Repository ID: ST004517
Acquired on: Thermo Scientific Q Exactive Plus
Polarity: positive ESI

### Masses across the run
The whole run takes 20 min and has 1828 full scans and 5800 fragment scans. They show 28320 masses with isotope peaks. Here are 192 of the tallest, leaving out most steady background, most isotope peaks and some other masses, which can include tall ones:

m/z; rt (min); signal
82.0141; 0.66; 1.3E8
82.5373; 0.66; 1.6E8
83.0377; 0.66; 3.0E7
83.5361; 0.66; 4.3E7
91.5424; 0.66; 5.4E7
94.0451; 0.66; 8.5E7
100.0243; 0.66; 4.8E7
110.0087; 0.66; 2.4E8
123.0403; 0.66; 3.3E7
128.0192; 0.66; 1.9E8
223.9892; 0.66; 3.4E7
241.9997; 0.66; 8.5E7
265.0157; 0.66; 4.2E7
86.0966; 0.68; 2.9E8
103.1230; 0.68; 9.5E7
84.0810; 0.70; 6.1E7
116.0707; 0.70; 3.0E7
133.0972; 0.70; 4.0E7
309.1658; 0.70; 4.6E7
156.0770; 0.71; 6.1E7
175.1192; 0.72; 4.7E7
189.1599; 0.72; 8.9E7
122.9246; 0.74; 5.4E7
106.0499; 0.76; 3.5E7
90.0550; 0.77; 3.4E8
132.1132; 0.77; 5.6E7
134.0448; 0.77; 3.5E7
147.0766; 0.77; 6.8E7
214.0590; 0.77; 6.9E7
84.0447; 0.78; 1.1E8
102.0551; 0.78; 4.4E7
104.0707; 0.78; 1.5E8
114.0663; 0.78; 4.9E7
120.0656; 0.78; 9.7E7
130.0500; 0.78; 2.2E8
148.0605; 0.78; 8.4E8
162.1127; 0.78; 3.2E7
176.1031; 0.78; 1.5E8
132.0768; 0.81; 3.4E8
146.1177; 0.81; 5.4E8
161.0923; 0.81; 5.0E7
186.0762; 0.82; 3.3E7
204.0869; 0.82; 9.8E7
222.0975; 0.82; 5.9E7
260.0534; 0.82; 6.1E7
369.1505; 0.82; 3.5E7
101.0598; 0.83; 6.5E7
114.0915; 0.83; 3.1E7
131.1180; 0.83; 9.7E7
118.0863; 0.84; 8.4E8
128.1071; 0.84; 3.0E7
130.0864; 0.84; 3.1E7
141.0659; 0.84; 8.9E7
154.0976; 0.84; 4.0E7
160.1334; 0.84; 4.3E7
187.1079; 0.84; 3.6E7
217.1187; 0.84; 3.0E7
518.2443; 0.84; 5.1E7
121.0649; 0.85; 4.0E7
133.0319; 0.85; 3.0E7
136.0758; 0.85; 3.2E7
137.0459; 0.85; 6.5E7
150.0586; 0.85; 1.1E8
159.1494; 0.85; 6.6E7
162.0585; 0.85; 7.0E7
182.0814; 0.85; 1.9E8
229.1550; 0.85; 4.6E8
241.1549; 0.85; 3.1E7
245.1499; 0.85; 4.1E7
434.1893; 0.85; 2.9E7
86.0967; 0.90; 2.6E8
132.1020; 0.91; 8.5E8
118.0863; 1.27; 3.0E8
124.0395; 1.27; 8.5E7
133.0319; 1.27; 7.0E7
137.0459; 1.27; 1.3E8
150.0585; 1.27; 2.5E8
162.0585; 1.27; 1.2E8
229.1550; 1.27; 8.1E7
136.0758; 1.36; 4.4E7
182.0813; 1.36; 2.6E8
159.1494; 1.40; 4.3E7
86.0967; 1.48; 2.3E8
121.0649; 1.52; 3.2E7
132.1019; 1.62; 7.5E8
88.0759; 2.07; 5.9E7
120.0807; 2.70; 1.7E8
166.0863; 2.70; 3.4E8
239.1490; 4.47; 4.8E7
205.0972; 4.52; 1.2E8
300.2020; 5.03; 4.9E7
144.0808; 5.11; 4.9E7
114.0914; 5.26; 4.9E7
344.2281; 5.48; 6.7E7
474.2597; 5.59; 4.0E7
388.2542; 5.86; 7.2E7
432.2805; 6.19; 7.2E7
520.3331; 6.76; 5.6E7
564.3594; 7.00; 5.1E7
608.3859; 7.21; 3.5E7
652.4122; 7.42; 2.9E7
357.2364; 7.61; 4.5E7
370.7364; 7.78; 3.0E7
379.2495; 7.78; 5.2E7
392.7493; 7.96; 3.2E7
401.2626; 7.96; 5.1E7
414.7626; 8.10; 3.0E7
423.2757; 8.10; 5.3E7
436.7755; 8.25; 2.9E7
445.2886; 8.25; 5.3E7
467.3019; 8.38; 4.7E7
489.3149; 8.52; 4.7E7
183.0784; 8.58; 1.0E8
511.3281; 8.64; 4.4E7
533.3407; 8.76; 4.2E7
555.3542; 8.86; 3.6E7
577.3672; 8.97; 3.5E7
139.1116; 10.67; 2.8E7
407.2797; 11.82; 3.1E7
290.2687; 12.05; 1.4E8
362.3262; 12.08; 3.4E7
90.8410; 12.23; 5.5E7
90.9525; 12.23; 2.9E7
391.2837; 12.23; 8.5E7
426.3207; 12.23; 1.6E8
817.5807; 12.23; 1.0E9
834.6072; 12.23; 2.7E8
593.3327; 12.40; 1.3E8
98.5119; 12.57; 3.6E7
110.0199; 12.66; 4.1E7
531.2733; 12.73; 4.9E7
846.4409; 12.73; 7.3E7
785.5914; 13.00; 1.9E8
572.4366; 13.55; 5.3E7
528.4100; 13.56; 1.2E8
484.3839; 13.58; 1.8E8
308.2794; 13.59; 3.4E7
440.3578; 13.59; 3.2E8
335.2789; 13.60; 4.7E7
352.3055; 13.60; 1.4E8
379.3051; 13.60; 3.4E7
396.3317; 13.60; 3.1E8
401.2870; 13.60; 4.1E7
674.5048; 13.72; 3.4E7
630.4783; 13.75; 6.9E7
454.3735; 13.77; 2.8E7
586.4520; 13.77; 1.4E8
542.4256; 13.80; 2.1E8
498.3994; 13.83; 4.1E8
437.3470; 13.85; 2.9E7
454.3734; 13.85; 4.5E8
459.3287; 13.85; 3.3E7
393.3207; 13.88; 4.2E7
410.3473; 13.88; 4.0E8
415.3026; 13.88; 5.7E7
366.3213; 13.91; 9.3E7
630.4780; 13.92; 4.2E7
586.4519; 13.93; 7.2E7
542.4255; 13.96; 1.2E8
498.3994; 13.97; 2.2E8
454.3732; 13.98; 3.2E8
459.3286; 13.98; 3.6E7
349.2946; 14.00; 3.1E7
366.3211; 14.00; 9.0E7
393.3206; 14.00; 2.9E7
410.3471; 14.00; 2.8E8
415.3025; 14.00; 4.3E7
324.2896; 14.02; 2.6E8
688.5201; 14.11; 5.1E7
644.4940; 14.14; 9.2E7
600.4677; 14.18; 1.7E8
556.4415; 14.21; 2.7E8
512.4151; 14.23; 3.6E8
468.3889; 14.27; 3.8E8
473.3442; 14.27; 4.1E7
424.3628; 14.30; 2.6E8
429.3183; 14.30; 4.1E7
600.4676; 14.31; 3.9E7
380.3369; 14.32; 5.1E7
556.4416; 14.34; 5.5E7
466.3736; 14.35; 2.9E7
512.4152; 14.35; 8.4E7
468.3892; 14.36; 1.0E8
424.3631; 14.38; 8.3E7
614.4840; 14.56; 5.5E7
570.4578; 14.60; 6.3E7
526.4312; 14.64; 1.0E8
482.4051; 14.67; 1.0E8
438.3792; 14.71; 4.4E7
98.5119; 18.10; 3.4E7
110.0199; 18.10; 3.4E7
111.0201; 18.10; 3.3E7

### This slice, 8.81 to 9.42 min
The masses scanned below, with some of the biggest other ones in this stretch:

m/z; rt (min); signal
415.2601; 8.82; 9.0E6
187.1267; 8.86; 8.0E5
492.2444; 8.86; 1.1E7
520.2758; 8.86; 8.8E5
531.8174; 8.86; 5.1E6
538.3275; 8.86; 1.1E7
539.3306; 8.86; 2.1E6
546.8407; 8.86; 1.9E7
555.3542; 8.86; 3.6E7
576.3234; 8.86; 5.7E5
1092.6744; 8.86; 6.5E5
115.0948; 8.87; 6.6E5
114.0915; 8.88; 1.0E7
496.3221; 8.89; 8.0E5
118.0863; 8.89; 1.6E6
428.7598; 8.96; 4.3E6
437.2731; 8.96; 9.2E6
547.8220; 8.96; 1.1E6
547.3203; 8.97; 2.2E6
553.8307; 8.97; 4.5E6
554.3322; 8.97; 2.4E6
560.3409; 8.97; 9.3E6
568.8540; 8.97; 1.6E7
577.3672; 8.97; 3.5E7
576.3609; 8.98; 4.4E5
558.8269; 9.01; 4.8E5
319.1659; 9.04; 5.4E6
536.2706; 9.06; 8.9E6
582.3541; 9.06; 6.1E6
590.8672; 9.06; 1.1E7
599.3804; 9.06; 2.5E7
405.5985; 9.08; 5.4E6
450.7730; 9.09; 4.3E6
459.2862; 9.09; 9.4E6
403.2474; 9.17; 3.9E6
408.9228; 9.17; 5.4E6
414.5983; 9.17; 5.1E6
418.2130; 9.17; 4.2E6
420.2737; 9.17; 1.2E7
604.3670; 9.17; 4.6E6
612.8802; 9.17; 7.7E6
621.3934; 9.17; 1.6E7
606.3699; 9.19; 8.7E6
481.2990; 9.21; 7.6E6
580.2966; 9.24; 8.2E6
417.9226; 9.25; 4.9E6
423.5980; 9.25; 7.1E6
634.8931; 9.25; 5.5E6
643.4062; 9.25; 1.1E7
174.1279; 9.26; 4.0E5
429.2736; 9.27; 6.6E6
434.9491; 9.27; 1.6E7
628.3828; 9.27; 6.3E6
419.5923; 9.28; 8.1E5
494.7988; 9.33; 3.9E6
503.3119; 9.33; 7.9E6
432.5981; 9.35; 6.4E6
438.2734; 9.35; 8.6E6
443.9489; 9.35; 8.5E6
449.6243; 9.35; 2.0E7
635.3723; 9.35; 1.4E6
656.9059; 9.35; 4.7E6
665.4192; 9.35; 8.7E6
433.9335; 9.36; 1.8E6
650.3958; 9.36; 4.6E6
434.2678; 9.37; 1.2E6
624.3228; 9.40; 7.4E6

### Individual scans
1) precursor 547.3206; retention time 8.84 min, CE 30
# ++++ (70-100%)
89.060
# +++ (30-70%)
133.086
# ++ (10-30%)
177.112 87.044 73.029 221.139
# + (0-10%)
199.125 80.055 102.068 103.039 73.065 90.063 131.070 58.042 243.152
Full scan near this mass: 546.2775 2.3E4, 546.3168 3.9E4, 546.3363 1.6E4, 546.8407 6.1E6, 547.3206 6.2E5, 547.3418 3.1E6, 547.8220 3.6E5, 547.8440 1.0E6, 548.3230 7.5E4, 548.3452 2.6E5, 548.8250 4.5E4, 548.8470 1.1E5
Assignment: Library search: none. No formula scored well. Low-mass fragments fit 103.039 C4H7O3+, 89.060 C4H9O2+, 87.044 C4H7O2+, 73.029 C3H5O2+. The spectrum may be mixed.

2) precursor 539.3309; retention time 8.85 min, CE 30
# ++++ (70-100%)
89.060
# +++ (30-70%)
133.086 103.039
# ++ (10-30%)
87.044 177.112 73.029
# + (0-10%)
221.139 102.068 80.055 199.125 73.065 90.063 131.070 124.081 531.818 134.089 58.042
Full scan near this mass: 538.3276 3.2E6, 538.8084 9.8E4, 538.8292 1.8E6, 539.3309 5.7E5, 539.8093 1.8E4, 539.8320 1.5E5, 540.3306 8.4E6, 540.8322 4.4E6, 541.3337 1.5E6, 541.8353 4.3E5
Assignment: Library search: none. No formula scored well. Low-mass fragments fit 103.039 C4H7O3+, 89.060 C4H9O2+, 87.044 C4H7O2+, 73.065 C4H9O+, 73.029 C3H5O2+. The spectrum may be mixed.

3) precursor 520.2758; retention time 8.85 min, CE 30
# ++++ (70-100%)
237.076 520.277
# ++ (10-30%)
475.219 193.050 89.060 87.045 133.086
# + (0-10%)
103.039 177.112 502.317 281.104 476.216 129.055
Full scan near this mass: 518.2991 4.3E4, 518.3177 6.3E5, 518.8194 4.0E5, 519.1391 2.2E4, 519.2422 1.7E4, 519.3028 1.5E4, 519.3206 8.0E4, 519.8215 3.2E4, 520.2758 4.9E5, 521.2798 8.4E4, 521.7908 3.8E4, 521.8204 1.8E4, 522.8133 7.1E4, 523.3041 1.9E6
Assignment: Tentative composition C24H42NO11+. Confidence 0.72.
Peak assignments: 87.045: C4H7O2+; 89.060: C4H9O2+; 103.039: C4H7O3+; 129.055: C6H9O3+; 177.112: C8H17O4+; 193.050: C10H9O4+; 237.076: C12H13O5+; 475.219: C22H35O11+; 520.277: precursor

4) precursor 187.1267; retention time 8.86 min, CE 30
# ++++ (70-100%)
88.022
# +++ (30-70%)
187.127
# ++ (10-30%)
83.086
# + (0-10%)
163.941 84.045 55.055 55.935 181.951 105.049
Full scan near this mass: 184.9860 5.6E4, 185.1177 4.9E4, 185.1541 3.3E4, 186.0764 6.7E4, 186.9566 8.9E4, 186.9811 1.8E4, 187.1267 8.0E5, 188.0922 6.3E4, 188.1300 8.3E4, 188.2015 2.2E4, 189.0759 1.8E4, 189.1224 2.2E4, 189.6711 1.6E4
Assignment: Tentatively 3-cyclohexyl-1,1-dimethylthiourea, CN(C)C(=S)NC1CCCCC1 or a related isomer (C9H18N2S, [M+H]+). Confidence 0.52.
Structure candidates for C9H18N2S [M+H]+, most likely first: 3-cyclohexyl-1,1-dimethylthiourea, CN(C)C(=S)NC1CCCCC1: 0.47; other: 0.53
Peak assignments: 55.055: C4H7+; 83.086: C6H11+; 88.022: C3H6NS+; 105.049: C3H9N2S+; 187.127: precursor

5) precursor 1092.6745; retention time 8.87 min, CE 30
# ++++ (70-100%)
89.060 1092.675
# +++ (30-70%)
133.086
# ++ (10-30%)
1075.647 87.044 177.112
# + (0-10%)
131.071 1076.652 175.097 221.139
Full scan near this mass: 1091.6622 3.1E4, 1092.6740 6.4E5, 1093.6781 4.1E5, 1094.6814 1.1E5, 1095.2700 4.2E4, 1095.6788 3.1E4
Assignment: [M+NH4]+ of C48H98O25; best candidate, uncertain: OCCOCCOCCOCCOCCOCCOCCOCCOCCOCCOCCOCCOCCOCCOCCOCCOCCOCCOCCOCCOCCOCCOCCOCCO. Confidence 0.69.
Structure candidates for C48H98O25 [M+NH4]+, most likely first: OCCOCCOCCOCCOCCOCCOCCOCCOCCOCCOCCOCCOCCOCCOCCOCCOCCOCCOCCOCCOCCOCCOCCOCCO: 0.69; other: 0.31
Peak assignments: 87.044: C4H7O2+; 89.060: C4H9O2+; 131.071: C6H11O3+; 175.097: C8H15O4+; 177.112: C8H17O4+; 221.139: C10H21O5+; 1075.647: C48H99O25+; 1092.675: precursor

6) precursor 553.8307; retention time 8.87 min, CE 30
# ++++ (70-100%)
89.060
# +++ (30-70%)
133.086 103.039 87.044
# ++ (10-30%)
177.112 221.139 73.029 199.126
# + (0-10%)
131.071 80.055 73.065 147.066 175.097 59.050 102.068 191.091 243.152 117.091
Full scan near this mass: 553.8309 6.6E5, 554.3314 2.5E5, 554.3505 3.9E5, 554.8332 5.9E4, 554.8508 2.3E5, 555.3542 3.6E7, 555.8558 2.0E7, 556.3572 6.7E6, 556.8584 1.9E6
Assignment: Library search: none. No formula scored well. Low-mass fragments fit 131.071 C6H11O3+, 103.039 C4H7O3+, 89.060 C4H9O2+, 87.044 C4H7O2+, 73.065 C4H9O+, 73.029 C3H5O2+.

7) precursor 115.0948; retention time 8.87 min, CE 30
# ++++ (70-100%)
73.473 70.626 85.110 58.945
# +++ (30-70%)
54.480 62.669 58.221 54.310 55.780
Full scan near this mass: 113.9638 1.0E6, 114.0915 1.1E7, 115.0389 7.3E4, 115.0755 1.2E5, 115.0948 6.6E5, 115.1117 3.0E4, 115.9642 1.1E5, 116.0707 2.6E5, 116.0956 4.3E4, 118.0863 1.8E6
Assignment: Tentative composition C6H12NO+. The selected precursor is its M+1 isotope peak.

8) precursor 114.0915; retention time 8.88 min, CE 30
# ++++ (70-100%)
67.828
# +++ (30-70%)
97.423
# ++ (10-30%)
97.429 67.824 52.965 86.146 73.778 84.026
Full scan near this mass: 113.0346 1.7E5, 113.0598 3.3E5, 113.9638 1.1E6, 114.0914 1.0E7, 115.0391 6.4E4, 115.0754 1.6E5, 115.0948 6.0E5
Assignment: Tentative composition C6H12NO+. A better scan would help confirm this. Much of the strong signal is not assigned to this ion.

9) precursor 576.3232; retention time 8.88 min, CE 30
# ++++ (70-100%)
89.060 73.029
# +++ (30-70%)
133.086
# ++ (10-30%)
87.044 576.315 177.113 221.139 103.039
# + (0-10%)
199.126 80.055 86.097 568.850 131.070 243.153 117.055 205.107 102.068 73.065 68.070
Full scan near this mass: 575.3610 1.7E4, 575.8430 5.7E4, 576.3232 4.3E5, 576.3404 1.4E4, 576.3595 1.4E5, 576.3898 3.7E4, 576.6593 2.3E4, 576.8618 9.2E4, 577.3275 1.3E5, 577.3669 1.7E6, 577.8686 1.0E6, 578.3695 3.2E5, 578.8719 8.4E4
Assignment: Likely formula C24H46O14 ([M+NH4]+, ion C24H50NO14+). A better scan would help confirm this. Confidence 0.71.
Structure candidates for C24H46O14 [M+NH4]+, most likely first: O=COCCOCCOCCOCCOCCOCCOCCOCCOCCOCCOCCOC=O (in silico): 0.09; O=C(O)CCOCCOCCOCCOCCOCCOCCOCCOCCOCCOCCC(=O)O: 0.08; other: 0.83
Peak assignments: 73.029: C3H5O2+; 73.065: C4H9O+; 87.044: C4H7O2+; 89.060: C4H9O2+; 103.039: C4H7O3+; 117.055: C5H9O3+; 131.070: C6H11O3+; 177.113: C8H17O4+; 205.107: C9H17O5+; 221.139: C10H21O5+

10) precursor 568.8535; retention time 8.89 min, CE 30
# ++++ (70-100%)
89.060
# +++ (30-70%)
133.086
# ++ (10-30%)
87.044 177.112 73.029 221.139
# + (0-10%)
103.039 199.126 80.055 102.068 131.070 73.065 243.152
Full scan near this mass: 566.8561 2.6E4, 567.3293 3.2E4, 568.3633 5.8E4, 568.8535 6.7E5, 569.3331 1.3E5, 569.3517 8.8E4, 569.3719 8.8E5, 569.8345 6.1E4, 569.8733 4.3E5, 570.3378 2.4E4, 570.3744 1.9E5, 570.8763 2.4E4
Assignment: Likely multiply charged ion. This ion alone may not settle the call. Confidence 0.90. The spectrum may be mixed.

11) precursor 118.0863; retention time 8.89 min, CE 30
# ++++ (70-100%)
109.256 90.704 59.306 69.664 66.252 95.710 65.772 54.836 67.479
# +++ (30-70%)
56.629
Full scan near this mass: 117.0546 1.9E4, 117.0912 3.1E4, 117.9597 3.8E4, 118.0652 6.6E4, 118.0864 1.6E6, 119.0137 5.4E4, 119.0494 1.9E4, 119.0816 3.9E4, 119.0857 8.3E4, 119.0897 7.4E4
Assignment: Tentative composition C5H12NO2+. A better scan would help confirm this. Much of the strong signal is not assigned to this ion.

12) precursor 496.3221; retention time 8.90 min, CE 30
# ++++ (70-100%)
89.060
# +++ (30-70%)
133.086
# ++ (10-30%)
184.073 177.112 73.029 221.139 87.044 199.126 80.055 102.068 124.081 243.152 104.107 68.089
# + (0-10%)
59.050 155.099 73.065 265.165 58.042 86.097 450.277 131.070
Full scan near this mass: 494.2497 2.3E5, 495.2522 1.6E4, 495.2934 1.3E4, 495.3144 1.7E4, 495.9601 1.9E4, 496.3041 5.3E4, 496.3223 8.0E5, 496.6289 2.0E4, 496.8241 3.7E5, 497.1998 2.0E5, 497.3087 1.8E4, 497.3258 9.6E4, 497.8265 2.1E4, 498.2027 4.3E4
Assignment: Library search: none. No formula scored well. Low-mass fragments fit 104.107 C5H14NO+, 89.060 C4H9O2+, 87.044 C4H7O2+, 73.065 C4H9O+, 73.029 C3H5O2+, 59.050 C3H7O+.

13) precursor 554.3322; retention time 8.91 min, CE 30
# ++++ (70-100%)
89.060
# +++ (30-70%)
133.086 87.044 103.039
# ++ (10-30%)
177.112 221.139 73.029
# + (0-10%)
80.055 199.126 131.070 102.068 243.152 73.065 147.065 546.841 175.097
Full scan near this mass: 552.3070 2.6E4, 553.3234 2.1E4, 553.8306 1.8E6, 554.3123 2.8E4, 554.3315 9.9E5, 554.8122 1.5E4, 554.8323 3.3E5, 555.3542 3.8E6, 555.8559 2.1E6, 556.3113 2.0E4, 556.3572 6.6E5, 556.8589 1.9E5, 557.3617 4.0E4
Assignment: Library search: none. Formula candidates: C29H48NO9+, score 0.65. Under C29H48NO9+: fragments: 221.139 C10H21O5+, 177.112 C8H17O4+, 175.097 C8H15O4+, 147.065 C6H11O4+, 131.070 C6H11O3+, 103.039 C4H7O3+, 89.060 C4H9O2+, 87.044 C4H7O2+, 73.065 C4H9O+, 73.029 C3H5O2+. The spectrum may be mixed.

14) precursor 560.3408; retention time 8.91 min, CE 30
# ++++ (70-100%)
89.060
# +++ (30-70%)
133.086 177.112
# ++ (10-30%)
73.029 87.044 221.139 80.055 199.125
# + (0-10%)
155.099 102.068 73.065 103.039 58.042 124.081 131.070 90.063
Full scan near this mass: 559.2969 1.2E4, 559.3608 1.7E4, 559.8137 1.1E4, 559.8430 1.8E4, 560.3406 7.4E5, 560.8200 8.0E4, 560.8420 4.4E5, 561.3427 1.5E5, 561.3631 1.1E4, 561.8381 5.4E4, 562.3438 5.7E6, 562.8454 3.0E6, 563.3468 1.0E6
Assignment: Likely multiply charged ion. This ion alone may not settle the call. Confidence 0.90.

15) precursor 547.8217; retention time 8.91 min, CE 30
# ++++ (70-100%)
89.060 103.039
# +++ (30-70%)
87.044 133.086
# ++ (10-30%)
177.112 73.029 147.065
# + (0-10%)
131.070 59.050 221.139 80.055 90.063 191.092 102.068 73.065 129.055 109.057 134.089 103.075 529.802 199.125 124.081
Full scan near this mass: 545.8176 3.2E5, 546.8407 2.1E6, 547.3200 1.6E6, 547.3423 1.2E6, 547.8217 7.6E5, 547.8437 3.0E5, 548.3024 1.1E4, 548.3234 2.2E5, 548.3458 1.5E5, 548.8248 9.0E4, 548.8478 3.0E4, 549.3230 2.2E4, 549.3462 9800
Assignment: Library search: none. No formula scored well. Low-mass fragments fit 131.070 C6H11O3+, 129.055 C6H9O3+, 103.039 C4H7O3+, 89.060 C4H9O2+, 87.044 C4H7O2+, 73.065 C4H9O+, 73.029 C3H5O2+, 59.050 C3H7O+. The spectrum may be mixed.

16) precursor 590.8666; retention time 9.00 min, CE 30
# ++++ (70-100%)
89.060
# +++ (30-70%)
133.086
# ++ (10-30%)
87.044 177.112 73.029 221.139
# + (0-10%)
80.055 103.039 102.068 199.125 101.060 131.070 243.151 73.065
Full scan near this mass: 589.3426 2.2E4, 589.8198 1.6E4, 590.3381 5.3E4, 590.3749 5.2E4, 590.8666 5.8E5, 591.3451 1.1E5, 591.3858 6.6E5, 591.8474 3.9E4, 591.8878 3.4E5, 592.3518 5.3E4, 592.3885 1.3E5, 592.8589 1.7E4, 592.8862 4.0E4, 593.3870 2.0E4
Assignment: Likely multiply charged ion. This ion alone may not settle the call. Confidence 0.90. The spectrum may be mixed.

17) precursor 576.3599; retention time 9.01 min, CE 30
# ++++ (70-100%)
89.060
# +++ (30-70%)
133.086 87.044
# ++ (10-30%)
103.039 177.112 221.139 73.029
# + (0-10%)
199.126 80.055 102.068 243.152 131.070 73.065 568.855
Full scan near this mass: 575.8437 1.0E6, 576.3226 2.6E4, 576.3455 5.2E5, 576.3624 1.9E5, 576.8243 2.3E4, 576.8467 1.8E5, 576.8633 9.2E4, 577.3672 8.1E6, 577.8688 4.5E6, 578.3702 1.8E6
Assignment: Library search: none. No formula scored well. Low-mass fragments fit 131.070 C6H11O3+, 103.039 C4H7O3+, 89.060 C4H9O2+, 87.044 C4H7O2+, 73.065 C4H9O+, 73.029 C3H5O2+. The spectrum may be mixed.

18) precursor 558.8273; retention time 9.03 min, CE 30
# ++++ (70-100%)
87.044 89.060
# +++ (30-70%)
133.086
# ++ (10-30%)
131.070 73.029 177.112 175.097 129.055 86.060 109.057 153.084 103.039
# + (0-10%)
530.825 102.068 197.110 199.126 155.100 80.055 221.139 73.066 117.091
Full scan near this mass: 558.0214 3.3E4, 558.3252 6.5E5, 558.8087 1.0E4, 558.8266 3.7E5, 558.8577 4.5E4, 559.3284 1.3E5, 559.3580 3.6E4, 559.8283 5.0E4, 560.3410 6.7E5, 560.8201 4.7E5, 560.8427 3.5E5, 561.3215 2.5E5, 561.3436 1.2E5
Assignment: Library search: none. No formula scored well. Low-mass fragments fit 131.070 C6H11O3+, 129.055 C6H9O3+, 117.091 C6H13O2+, 103.039 C4H7O3+, 89.060 C4H9O2+, 87.044 C4H7O2+, 86.060 C4H8NO+, 73.066 C4H9O+, 73.029 C3H5O2+. The spectrum may be mixed.

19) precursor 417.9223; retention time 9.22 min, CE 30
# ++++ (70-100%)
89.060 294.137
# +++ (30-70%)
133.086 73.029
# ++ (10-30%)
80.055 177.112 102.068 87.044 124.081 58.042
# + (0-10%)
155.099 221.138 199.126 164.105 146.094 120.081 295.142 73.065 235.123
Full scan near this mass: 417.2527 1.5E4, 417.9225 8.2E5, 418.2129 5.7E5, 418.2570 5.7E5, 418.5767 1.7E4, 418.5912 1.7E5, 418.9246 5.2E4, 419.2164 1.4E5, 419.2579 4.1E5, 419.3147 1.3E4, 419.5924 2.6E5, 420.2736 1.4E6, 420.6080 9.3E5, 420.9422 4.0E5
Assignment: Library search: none. No formula scored well. Low-mass fragments fit 120.081 C8H10N+, 89.060 C4H9O2+, 87.044 C4H7O2+, 73.029 C3H5O2+. The spectrum may be mixed.

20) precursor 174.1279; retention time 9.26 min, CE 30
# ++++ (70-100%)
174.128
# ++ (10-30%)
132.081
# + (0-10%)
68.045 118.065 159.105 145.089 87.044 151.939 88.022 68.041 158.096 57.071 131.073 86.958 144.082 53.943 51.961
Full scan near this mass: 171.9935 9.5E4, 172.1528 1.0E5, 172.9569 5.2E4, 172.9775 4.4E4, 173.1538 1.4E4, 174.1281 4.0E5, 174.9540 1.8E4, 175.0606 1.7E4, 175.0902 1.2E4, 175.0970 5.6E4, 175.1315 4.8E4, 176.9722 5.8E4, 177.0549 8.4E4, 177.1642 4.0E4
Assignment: [M+H]+ of C12H15N; best candidate, uncertain: 2,2,4-Trimethyl-1,2-dihydroquinoline, CC1=CC(C)(C)Nc2ccccc21. Confidence 0.62.
Structure candidates for C12H15N [M+H]+, most likely first: 2,2,4-Trimethyl-1,2-dihydroquinoline, CC1=CC(C)(C)Nc2ccccc21: 0.62; other: 0.38
Peak assignments: 57.071: C4H9+; 118.065: C8H8N+; 131.073: C9H9N+•; 132.081: C9H10N+; 144.082: C10H10N+; 145.089: C10H11N+•; 158.096: C11H12N+; 159.105: C11H13N+•; 174.128: precursor

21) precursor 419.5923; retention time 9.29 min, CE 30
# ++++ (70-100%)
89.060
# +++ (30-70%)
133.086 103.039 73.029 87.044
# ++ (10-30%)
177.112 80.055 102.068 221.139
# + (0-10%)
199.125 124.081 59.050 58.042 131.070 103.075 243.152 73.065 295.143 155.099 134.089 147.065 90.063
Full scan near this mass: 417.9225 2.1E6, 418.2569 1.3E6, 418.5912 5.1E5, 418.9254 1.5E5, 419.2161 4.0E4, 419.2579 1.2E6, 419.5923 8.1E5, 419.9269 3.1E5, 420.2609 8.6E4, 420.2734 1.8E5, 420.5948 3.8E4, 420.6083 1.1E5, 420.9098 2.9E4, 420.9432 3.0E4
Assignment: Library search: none. No formula scored well. Low-mass fragments fit 131.070 C6H11O3+, 103.039 C4H7O3+, 89.060 C4H9O2+, 87.044 C4H7O2+, 73.029 C3H5O2+, 59.050 C3H7O+. The spectrum may be mixed.

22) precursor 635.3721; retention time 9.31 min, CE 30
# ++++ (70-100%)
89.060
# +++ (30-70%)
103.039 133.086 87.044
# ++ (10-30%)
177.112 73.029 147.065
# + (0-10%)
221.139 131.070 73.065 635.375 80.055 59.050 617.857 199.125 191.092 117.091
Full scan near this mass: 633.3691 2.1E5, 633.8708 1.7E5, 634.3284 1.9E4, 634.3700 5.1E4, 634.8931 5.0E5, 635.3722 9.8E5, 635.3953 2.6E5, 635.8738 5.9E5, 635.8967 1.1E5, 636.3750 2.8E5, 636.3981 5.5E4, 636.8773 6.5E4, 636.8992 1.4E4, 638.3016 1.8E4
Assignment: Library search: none. Formula candidates: C35H56O8P+, score 0.38. Low-mass fragments fit 131.070 C6H11O3+, 103.039 C4H7O3+, 89.060 C4H9O2+, 87.044 C4H7O2+, 73.065 C4H9O+, 73.029 C3H5O2+, 59.050 C3H7O+. The spectrum may be mixed.

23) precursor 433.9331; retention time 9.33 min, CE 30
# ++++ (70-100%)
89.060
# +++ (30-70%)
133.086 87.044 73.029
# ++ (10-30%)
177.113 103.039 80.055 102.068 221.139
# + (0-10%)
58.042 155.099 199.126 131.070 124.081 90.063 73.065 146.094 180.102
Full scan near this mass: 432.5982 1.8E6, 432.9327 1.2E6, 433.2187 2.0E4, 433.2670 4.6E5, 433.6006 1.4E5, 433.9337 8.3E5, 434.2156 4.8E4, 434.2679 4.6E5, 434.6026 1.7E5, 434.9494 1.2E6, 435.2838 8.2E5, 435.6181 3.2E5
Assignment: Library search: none. No formula scored well. Low-mass fragments fit 131.070 C6H11O3+, 103.039 C4H7O3+, 89.060 C4H9O2+, 87.044 C4H7O2+, 73.065 C4H9O+, 73.029 C3H5O2+. The spectrum may be mixed.

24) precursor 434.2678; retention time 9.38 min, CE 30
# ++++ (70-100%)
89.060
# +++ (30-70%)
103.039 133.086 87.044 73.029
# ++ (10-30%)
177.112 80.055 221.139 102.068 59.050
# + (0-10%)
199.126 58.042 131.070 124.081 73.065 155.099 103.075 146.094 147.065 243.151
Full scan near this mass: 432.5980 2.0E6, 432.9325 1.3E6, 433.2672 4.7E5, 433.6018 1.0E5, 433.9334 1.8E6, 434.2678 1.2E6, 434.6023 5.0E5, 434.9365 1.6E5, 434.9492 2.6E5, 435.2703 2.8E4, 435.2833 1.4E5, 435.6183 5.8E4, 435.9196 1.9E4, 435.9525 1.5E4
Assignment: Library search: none. Formula candidates: C21H41NO6P+, score 0.53. If right, neutral C21H40NO6P, [M+H]+. Under C21H41NO6P+: assigned product ions: 131.070 C6H11O3+, 103.075 C5H11O2+, 103.039 C4H7O3+, 87.044 C4H7O2+, 73.065 C4H9O+, 73.029 C3H5O2+, 59.050 C3H7O+. The spectrum may be mixed.

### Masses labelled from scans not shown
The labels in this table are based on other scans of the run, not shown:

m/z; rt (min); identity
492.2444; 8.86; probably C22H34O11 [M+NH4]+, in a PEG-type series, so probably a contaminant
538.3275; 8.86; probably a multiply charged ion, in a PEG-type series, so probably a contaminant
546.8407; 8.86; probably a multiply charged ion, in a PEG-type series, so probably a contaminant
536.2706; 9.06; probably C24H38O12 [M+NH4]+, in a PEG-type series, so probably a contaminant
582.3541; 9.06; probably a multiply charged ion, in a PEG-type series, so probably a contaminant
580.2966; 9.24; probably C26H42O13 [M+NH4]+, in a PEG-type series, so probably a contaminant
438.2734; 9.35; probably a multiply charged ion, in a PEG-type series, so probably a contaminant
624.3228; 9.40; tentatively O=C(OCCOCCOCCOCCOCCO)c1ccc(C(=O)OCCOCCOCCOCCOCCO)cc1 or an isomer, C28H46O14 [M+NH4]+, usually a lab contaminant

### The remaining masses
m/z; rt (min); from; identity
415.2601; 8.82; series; probably a PEG-type polymer or detergent, in a series with steps of C2H4O
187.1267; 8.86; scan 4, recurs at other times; tentatively 3-cyclohexyl-1,1-dimethylthiourea or an isomer, C9H18N2S [M+H]+ (perhaps background, or a peak's tail)
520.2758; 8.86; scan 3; tentatively C24H42NO11+
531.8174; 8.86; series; probably a PEG-type polymer or detergent, in a series with steps of C2H4O
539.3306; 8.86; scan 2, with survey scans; probably an isotope peak of 538.3275
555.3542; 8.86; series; probably a PEG-type polymer or detergent, in a series with steps of C2H4O
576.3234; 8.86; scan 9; probably C24H46O14 [M+NH4]+
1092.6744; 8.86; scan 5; tentatively OCCOCCOCCOCCOCCOCCOCCOCCOCCOCCOCCOCCOCCOCCOCCOCCOCCOCCOCCOCCOCCOCCOCCOCCO, C48H98O25 [M+NH4]+, usually a lab contaminant
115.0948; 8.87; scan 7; perhaps an isotope peak of C6H12NO+
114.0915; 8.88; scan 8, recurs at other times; tentatively C6H12NO+ (the spectrum may be mixed) (perhaps background, or a peak's tail)
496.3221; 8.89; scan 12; unlabelled
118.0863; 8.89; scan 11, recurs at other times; tentatively C5H12NO2+ (the spectrum may be mixed) (perhaps background, or a peak's tail)
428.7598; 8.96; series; probably a PEG-type polymer or detergent, in a series with steps of C2H4O
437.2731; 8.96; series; probably a PEG-type polymer or detergent, in a series with steps of C2H4O
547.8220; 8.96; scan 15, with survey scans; probably an isotope peak of 547.3203
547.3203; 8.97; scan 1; unlabelled
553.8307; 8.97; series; probably a PEG-type polymer or detergent, in a series with steps of C2H4O
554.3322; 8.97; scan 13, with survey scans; probably an isotope peak of 553.8307
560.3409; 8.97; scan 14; probably a multiply charged ion, in a PEG-type series, so probably a contaminant
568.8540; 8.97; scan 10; probably a multiply charged ion, in a PEG-type series, so probably a contaminant
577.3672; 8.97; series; probably a PEG-type polymer or detergent, in a series with steps of C2H4O
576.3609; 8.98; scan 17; unlabelled
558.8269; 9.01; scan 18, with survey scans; probably an isotope peak of 558.3253
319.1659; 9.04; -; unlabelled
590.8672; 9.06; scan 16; probably a multiply charged ion, in a PEG-type series, so probably a contaminant
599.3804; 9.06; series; probably a PEG-type polymer or detergent, in a series with steps of C2H4O
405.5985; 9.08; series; probably a PEG-type polymer or detergent, in a series with steps of C2H4O
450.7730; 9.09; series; probably a PEG-type polymer or detergent, in a series with steps of C2H4O
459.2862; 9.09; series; probably a PEG-type polymer or detergent, in a series with steps of C2H4O
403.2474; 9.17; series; probably a PEG-type polymer or detergent, in a series with steps of C2H4O
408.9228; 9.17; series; probably a PEG-type polymer or detergent, in a series with steps of C2H4O
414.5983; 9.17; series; probably a PEG-type polymer or detergent, in a series with steps of C2H4O
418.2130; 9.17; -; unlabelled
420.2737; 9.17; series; probably a PEG-type polymer or detergent, in a series with steps of C2H4O
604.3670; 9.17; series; probably a PEG-type polymer or detergent, in a series with steps of C2H4O
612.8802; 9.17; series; probably a PEG-type polymer or detergent, in a series with steps of C2H4O
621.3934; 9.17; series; probably a PEG-type polymer or detergent, in a series with steps of C2H4O
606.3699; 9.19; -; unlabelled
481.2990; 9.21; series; probably a PEG-type polymer or detergent, in a series with steps of C2H4O
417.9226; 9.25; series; probably a PEG-type polymer or detergent, in a series with steps of C2H4O
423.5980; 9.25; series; probably a PEG-type polymer or detergent, in a series with steps of C2H4O
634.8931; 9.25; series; probably a PEG-type polymer or detergent, in a series with steps of C2H4O
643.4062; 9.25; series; probably a PEG-type polymer or detergent, in a series with steps of C2H4O
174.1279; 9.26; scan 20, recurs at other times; tentatively 2,2,4-Trimethyl-1,2-dihydroquinoline, C12H15N [M+H]+, usually a lab contaminant (perhaps background, or a peak's tail)
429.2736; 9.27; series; probably a PEG-type polymer or detergent, in a series with steps of C2H4O
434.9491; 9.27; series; probably a PEG-type polymer or detergent, in a series with steps of C2H4O
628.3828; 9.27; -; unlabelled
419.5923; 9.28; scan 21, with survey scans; probably an isotope peak of 419.2580
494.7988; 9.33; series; probably a PEG-type polymer or detergent, in a series with steps of C2H4O
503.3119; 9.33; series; probably a PEG-type polymer or detergent, in a series with steps of C2H4O
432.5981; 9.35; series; probably a PEG-type polymer or detergent, in a series with steps of C2H4O
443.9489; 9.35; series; probably a PEG-type polymer or detergent, in a series with steps of C2H4O
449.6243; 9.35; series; probably a PEG-type polymer or detergent, in a series with steps of C2H4O
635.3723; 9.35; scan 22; unlabelled
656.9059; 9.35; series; probably a PEG-type polymer or detergent, in a series with steps of C2H4O
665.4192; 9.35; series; probably a PEG-type polymer or detergent, in a series with steps of C2H4O
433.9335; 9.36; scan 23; unlabelled
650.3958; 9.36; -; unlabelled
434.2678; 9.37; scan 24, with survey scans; probably an isotope peak of 433.9335